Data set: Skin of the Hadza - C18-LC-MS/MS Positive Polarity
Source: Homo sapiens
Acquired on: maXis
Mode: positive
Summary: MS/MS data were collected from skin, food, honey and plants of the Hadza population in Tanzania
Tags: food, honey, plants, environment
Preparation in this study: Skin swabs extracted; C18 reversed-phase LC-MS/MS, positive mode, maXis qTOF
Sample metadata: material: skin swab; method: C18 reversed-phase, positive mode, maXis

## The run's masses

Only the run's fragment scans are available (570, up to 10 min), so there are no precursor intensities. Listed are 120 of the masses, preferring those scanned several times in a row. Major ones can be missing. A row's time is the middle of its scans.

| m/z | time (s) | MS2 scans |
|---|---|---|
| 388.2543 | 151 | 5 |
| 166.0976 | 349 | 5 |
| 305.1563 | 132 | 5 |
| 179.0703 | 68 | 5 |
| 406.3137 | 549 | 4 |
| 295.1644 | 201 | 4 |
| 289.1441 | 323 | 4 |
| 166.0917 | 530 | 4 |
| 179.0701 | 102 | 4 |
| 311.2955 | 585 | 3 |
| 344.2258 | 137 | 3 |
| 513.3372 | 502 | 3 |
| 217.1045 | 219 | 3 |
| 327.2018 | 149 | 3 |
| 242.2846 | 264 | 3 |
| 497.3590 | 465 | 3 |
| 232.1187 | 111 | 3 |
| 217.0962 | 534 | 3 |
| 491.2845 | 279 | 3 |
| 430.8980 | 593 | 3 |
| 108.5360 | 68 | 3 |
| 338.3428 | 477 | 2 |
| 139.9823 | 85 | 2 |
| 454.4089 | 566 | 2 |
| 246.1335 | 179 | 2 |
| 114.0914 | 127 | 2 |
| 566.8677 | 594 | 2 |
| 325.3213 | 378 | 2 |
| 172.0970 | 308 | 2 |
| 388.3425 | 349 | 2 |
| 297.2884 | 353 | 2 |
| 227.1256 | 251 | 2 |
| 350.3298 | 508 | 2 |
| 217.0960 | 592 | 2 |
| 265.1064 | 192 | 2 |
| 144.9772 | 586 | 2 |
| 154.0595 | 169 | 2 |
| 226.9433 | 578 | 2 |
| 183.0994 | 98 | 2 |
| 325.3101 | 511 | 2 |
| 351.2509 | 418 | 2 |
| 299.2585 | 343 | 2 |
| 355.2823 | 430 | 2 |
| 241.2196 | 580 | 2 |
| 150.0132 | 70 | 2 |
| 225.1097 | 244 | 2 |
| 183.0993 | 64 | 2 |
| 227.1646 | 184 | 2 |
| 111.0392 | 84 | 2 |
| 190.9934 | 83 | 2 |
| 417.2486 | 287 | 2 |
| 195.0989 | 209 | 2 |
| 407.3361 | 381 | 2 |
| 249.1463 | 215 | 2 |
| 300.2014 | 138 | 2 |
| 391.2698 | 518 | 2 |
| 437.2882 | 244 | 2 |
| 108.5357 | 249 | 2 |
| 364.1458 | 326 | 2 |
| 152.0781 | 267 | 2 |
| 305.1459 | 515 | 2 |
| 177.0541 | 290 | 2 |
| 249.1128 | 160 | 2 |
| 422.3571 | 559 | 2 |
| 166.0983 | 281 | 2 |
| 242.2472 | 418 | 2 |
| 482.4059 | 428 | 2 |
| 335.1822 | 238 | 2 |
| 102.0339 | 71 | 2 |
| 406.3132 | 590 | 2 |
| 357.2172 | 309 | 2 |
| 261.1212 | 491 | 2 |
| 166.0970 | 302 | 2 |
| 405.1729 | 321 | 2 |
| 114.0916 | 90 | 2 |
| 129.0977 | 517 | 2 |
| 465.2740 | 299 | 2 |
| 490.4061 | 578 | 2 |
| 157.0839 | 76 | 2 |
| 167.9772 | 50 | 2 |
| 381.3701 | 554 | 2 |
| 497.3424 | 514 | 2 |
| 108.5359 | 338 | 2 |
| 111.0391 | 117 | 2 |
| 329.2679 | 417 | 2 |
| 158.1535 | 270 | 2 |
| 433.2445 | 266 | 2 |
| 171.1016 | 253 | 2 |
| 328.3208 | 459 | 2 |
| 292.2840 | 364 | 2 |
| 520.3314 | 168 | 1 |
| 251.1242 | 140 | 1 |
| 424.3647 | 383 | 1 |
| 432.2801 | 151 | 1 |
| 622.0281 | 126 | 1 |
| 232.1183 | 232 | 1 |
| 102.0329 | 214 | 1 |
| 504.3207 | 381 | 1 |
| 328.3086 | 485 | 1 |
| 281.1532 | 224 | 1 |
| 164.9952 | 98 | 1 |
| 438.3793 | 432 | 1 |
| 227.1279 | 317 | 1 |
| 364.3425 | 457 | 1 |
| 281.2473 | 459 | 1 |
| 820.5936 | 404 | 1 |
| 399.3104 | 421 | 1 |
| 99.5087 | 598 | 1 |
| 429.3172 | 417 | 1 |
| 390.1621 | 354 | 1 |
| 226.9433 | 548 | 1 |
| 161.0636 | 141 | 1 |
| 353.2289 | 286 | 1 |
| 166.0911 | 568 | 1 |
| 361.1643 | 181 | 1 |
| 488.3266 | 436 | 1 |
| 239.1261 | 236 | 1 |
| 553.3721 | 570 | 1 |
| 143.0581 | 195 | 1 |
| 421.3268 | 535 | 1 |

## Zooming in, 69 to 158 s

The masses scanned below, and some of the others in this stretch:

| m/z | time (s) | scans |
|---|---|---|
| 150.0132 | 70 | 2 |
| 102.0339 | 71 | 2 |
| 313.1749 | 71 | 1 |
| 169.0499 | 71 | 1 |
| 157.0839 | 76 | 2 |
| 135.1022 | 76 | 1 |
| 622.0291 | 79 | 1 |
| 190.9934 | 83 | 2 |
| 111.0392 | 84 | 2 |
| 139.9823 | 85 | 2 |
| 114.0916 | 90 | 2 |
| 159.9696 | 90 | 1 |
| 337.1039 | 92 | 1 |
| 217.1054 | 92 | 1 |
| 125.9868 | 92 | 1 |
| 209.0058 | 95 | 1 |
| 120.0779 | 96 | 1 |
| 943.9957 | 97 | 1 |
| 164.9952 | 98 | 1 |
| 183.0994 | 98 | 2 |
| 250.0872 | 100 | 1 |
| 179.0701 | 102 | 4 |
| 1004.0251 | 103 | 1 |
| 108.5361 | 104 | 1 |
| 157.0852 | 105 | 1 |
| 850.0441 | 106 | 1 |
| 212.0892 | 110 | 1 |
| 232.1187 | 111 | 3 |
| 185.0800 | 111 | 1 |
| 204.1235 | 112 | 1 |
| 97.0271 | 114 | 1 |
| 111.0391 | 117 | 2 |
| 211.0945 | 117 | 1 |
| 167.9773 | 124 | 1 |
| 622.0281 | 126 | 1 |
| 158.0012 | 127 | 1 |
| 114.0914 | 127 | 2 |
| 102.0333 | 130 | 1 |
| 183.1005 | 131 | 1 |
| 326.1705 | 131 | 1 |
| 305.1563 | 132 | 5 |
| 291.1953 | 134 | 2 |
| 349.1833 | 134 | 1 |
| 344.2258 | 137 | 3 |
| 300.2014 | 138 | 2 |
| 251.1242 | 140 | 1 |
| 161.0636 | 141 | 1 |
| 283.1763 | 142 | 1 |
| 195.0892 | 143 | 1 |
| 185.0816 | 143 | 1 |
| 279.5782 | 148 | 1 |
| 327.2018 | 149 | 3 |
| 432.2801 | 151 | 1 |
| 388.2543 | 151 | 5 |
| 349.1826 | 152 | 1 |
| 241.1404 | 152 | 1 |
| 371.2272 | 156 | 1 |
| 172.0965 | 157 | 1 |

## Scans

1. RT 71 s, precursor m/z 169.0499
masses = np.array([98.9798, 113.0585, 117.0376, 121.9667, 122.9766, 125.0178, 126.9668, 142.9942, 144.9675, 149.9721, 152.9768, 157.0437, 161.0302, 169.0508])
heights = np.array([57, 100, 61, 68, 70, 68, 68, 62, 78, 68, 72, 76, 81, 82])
Tentative composition C8H9O4+. Much of the strong signal is not assigned to this ion.

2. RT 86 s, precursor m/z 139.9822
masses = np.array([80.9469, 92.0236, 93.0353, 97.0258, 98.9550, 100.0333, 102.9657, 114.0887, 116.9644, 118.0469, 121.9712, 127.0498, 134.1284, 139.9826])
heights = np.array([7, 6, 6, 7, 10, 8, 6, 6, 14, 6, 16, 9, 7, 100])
Losses from the precursor: H2O to 121.9712. Formula: undetermined. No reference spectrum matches.

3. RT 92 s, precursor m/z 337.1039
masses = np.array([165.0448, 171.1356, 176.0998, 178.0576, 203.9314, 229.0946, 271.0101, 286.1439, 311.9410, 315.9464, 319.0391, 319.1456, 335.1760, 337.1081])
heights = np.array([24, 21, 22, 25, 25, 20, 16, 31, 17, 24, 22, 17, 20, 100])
Tentative composition C18H18NaO5+. This ion alone may not settle the call. Much of the strong signal is not assigned to this ion.

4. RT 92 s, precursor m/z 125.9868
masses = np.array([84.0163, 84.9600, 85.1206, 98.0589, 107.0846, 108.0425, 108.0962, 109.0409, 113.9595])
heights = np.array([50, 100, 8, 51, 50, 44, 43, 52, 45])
Reads as inorganic or metal-containing ion. This scan alone may not settle the call. Estimated probability 0.50.

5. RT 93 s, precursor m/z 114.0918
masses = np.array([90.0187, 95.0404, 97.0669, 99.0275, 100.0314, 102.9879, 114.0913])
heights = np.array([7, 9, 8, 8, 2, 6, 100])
Tentative composition C6H12NO+.

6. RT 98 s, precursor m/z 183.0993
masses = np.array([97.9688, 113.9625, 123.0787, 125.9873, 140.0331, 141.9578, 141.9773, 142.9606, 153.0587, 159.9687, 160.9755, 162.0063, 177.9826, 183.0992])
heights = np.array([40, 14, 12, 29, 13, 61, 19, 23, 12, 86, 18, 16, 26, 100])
Losses from the precursor: C2H4O2 to 123.0787. Formula: undetermined. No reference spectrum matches.

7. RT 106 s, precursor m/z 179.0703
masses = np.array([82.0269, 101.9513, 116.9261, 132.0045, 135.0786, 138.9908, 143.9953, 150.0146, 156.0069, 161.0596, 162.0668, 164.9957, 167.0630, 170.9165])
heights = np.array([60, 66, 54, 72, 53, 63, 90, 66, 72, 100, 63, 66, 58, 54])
Tentative composition C10H11O3+. This scan alone may not settle the call. Much of the strong signal is not assigned to this ion.

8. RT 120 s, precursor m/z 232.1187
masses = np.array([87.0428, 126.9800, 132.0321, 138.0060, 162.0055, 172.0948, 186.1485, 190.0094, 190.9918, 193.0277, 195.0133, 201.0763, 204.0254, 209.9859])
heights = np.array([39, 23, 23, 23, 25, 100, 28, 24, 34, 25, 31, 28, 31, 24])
Tentative composition C10H18NO5+. This scan alone may not settle the call. Much of the strong signal is not assigned to this ion.

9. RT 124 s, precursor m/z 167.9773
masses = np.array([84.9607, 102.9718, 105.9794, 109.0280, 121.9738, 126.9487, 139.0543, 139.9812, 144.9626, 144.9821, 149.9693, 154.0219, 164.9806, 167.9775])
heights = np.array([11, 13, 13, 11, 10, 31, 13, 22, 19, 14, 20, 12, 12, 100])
Losses from the precursor: CO to 139.9812. Formula: undetermined. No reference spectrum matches.

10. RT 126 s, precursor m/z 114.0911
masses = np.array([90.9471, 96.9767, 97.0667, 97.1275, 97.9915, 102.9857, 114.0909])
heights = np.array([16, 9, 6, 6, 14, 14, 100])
The ion is C6H12NO+. This scan alone may not settle the call.

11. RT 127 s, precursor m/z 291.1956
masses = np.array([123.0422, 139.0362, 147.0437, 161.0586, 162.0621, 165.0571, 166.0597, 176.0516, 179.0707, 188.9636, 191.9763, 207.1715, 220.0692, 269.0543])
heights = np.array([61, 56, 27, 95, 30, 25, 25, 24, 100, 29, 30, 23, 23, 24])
Tentative composition C18H27O3+. Much of the strong signal is not assigned to this ion.

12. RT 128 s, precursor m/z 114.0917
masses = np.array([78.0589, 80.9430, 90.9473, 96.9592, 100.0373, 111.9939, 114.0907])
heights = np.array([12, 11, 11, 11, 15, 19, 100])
The ion is C6H12NO+.

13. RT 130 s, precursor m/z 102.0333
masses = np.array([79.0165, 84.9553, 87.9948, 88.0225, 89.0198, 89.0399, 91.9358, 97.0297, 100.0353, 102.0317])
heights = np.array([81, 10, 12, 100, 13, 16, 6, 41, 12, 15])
Formula: undetermined. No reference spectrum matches.

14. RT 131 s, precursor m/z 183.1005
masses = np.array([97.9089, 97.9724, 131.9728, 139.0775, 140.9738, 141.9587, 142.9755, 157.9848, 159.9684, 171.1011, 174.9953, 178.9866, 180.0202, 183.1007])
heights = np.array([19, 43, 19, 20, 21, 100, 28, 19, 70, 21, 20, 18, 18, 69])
Tentative composition C10H15O3+. The call may need more than this one scan. Much of the strong signal is not assigned to this ion.

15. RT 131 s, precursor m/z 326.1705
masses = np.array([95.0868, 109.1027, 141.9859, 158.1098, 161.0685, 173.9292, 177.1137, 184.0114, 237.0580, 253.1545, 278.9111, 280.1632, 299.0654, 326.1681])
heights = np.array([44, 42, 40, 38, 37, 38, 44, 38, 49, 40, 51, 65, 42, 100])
Losses from the precursor: CH2O2 to 280.1632. Low-mass fragments fit 109.1027 C8H13+, 95.0868 C7H11+. Formula: undetermined. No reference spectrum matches.

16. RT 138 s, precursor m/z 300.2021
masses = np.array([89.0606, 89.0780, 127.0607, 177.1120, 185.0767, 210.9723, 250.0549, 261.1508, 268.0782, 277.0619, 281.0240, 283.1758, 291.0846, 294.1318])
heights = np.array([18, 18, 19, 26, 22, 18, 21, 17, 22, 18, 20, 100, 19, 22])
Losses from the precursor: NH3 to 283.1758. Low-mass fragments fit 89.0606 C4H9O2+. Formula: undetermined. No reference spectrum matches.

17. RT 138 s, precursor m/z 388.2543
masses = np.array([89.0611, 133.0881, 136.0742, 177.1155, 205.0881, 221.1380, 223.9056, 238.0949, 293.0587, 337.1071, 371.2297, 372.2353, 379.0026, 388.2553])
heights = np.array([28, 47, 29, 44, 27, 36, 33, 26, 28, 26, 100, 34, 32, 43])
Tentative composition C16H38NO9+. The call may need more than this one scan. Much of the strong signal is not assigned to this ion.

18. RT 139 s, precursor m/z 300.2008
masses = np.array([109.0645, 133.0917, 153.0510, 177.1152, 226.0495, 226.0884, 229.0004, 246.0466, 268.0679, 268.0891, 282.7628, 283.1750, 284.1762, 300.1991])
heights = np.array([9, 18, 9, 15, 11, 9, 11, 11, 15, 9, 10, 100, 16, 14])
Losses from the precursor: NH3 to 283.1750. Formula: undetermined. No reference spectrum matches.

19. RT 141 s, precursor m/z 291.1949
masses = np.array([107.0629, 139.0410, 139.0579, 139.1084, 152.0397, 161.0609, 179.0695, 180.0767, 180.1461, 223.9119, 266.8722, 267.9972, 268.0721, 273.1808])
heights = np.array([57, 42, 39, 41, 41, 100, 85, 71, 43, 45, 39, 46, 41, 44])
Tentative composition C18H27O3+. Much of the strong signal is not assigned to this ion.

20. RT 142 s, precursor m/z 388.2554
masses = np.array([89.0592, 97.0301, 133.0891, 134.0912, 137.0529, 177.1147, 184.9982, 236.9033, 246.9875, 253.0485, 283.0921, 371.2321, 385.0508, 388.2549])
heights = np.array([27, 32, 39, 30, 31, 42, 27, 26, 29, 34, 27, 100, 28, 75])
Tentative composition C16H38NO9+. Much of the strong signal is not assigned to this ion.

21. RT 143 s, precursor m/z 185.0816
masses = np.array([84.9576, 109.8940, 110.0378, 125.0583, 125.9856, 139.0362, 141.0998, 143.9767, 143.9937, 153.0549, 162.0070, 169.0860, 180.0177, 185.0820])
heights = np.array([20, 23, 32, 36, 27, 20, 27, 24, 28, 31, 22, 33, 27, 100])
Tentative composition C9H13O4+. Much of the strong signal is not assigned to this ion.

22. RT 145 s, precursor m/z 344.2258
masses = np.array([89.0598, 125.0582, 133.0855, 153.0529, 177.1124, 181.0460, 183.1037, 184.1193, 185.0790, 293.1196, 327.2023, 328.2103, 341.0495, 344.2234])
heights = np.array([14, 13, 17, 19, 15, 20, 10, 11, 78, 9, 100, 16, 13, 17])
Tentative composition C14H34NO8+. The call may need more than this one scan.

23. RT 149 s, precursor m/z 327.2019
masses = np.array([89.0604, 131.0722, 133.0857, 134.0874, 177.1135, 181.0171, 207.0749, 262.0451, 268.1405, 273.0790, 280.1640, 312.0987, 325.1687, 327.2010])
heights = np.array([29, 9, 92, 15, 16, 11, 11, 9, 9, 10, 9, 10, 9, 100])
[M+H]+ of C14H30O8; best candidate, uncertain: heptaethylene glycol, OCCOCCOCCOCCOCCOCCOCCO. Estimated probability 0.62. Class: Organooxygen compounds.
Chance of each structure for C14H30O8 [M+H]+:
  heptaethylene glycol, OCCOCCOCCOCCOCCOCCOCCO: 0.62
  not listed: 0.38
Annotated peaks:
  89.0604 C4H9O2+
  133.0857 C6H13O3+ loss of C8H18O5
  177.1135 C8H17O4+ loss of C6H14O4
  327.2010 C14H31O8+ (precursor)

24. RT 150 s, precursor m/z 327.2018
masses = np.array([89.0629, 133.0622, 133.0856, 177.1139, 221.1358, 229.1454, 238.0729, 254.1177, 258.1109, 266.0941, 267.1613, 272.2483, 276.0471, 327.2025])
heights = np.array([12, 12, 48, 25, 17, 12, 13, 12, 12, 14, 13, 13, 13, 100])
[M+H]+ of C14H30O8; best candidate, uncertain: heptaethylene glycol, OCCOCCOCCOCCOCCOCCOCCO.

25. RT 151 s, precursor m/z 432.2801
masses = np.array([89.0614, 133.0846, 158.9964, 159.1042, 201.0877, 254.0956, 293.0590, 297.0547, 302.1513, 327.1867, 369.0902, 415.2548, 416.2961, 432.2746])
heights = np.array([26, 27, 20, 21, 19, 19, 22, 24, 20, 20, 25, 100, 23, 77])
Losses from the precursor: NH3 to 415.2548. Formula: undetermined. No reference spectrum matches.

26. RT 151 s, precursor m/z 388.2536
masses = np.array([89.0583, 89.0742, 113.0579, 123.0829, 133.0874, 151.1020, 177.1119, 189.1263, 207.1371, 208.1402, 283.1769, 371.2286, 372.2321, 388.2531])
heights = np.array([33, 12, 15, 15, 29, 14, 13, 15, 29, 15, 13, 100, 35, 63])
Likely Octaethylene glycol, OCCOCCOCCOCCOCCOCCOCCOCCO (C16H34O9, [M+NH4]+). Estimated probability 0.76. Class: Organooxygen compounds. This scan alone may not settle the call.
Chance of each structure for C16H34O9 [M+NH4]+:
  Octaethylene glycol, OCCOCCOCCOCCOCCOCCOCCOCCO: 0.76
  not listed: 0.24
Annotated peaks:
  133.0874 C6H13O3+ (*CCOCCOCCO)
  177.1119 C8H17O4+ (*CCOCCOCCOCCO)
  189.1263 C13H17O+
  207.1371 C13H19O2+
  283.1769 C12H27O7+ (*OCCOCCOCCOCCOCCOCCO)
  371.2286 C16H35O9+ loss of NH3
  388.2531 C16H38NO9+ (precursor)

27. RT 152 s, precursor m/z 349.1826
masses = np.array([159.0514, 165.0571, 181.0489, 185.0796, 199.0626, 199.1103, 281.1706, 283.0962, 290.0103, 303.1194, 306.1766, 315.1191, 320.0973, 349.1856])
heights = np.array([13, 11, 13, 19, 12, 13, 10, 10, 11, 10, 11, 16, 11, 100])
Elutes with scan 23, and the two masses fit one molecule, C14H30O8, as [M+H]+ there and [M+Na]+ here. So this ion is probably C14H30NaO8+.

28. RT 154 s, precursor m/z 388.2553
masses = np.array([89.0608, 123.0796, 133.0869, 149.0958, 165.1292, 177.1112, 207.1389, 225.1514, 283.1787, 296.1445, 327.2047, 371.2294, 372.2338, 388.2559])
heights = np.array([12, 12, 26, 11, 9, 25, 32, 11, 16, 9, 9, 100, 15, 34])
Likely Octaethylene glycol, OCCOCCOCCOCCOCCOCCOCCOCCO (C16H34O9, [M+NH4]+). Estimated probability 0.79. Class: Organooxygen compounds.
Chance of each structure for C16H34O9 [M+NH4]+:
  Octaethylene glycol, OCCOCCOCCOCCOCCOCCOCCOCCO: 0.79
  not listed: 0.21
Annotated peaks:
  89.0608 C4H9O2+ (*CCOCCO)
  123.0796 C8H11O+
  133.0869 C6H13O3+ (*CCOCCOCCO)
  149.0958 C10H13O+
  165.1292 C11H17O+
  177.1112 C8H17O4+ (*CCOCCOCCOCCO)
  207.1389 C13H19O2+
  327.2047 C14H31O8+ (*OCCOCCOCCOCCOCCOCCOCCO)
  371.2294 C16H35O9+ loss of NH3
  388.2559 C16H38NO9+ (precursor)

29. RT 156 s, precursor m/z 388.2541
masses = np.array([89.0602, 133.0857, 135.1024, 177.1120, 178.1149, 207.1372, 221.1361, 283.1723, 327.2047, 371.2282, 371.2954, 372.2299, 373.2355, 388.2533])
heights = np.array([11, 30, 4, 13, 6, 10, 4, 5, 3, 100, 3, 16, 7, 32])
Likely Octaethylene glycol, OCCOCCOCCOCCOCCOCCOCCOCCO (C16H34O9, [M+NH4]+). Estimated probability 0.85. Class: Organooxygen compounds.
Chance of each structure for C16H34O9 [M+NH4]+:
  Octaethylene glycol, OCCOCCOCCOCCOCCOCCOCCOCCO: 0.85
  not listed: 0.15
Annotated peaks:
  89.0602 C4H9O2+ (*CCOCCO)
  133.0857 C6H13O3+ (*CCOCCOCCO)
  177.1120 C8H17O4+ (*CCOCCOCCOCCO)
  207.1372 C13H19O2+
  371.2282 C16H35O9+ loss of NH3
  388.2533 C16H38NO9+ (precursor)

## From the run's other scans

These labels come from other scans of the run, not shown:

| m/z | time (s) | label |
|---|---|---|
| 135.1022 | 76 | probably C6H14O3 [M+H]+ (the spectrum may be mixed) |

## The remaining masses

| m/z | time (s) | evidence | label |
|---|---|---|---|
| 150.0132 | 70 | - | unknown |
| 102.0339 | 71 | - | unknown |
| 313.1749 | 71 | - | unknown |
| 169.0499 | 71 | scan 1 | tentatively C8H9O4+ (the spectrum may be mixed) |
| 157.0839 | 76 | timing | probably [M+Na]+ of the molecule that gives 135.1022 (C6H14O3) |
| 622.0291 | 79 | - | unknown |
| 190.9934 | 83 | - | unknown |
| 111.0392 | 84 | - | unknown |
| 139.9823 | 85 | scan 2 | unknown |
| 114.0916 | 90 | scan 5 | tentatively C6H12NO+ |
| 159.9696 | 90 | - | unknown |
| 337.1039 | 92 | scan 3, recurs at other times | tentatively C18H18NaO5+ (the spectrum may be mixed) (perhaps background, or a peak's tail) |
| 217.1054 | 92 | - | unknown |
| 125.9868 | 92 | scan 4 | probably an inorganic or metal-containing ion |
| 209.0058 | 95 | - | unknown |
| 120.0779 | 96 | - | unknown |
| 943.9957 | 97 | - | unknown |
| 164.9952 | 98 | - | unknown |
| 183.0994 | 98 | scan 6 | unknown |
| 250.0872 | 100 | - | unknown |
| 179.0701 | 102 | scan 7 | tentatively C10H11O3+ (the spectrum may be mixed) |
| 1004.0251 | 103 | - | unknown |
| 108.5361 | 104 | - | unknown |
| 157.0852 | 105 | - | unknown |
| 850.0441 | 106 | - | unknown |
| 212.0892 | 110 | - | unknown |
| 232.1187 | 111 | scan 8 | tentatively C10H18NO5+ (the spectrum may be mixed) |
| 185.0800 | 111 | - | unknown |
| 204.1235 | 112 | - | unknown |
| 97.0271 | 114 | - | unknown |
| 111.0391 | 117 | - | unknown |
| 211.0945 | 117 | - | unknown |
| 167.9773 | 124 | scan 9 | unknown |
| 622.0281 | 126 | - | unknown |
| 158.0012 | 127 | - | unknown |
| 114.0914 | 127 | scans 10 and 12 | probably C6H12NO+ |
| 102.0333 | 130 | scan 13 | unknown |
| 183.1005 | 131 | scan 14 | tentatively C10H15O3+ (the spectrum may be mixed) |
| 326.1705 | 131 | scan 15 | unknown |
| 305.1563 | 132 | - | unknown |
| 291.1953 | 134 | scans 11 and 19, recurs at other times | tentatively C18H27O3+ (the spectrum may be mixed) (perhaps background, or a peak's tail) |
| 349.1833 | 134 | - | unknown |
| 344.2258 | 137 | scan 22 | tentatively C14H34NO8+ |
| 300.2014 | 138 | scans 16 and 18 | unknown |
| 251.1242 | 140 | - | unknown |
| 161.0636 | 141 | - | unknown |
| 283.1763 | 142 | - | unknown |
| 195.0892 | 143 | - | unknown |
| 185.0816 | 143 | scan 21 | tentatively C9H13O4+ (the spectrum may be mixed) |
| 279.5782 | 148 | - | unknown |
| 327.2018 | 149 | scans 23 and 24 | tentatively heptaethylene glycol, C14H30O8 [M+H]+, usually a lab contaminant |
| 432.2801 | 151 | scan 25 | unknown |
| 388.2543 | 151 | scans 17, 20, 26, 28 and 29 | likely Octaethylene glycol, C16H34O9 [M+NH4]+, usually a lab contaminant |
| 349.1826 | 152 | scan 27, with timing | probably [M+Na]+ of the molecule that gives 327.2018 (tentatively heptaethylene glycol), usually a lab contaminant |
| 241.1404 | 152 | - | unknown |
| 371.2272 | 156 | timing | probably [M+H]+ of the molecule that gives 388.2543 (likely Octaethylene glycol), usually a lab contaminant |
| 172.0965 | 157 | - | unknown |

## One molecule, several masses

- At 76 s, 2 masses probably come from one molecule, C6H14O3: 135.1022 [M+H]+ and 157.0839 [M+Na]+.
- At 149 s, 2 masses probably come from one molecule, tentatively heptaethylene glycol (C14H30O8), usually a lab contaminant: 327.2018 [M+H]+ and 349.1826 [M+Na]+.
- At 151 s, 2 masses probably come from one molecule, likely Octaethylene glycol (C16H34O9), usually a lab contaminant: 388.2543 [M+NH4]+ and 371.2272 [M+H]+.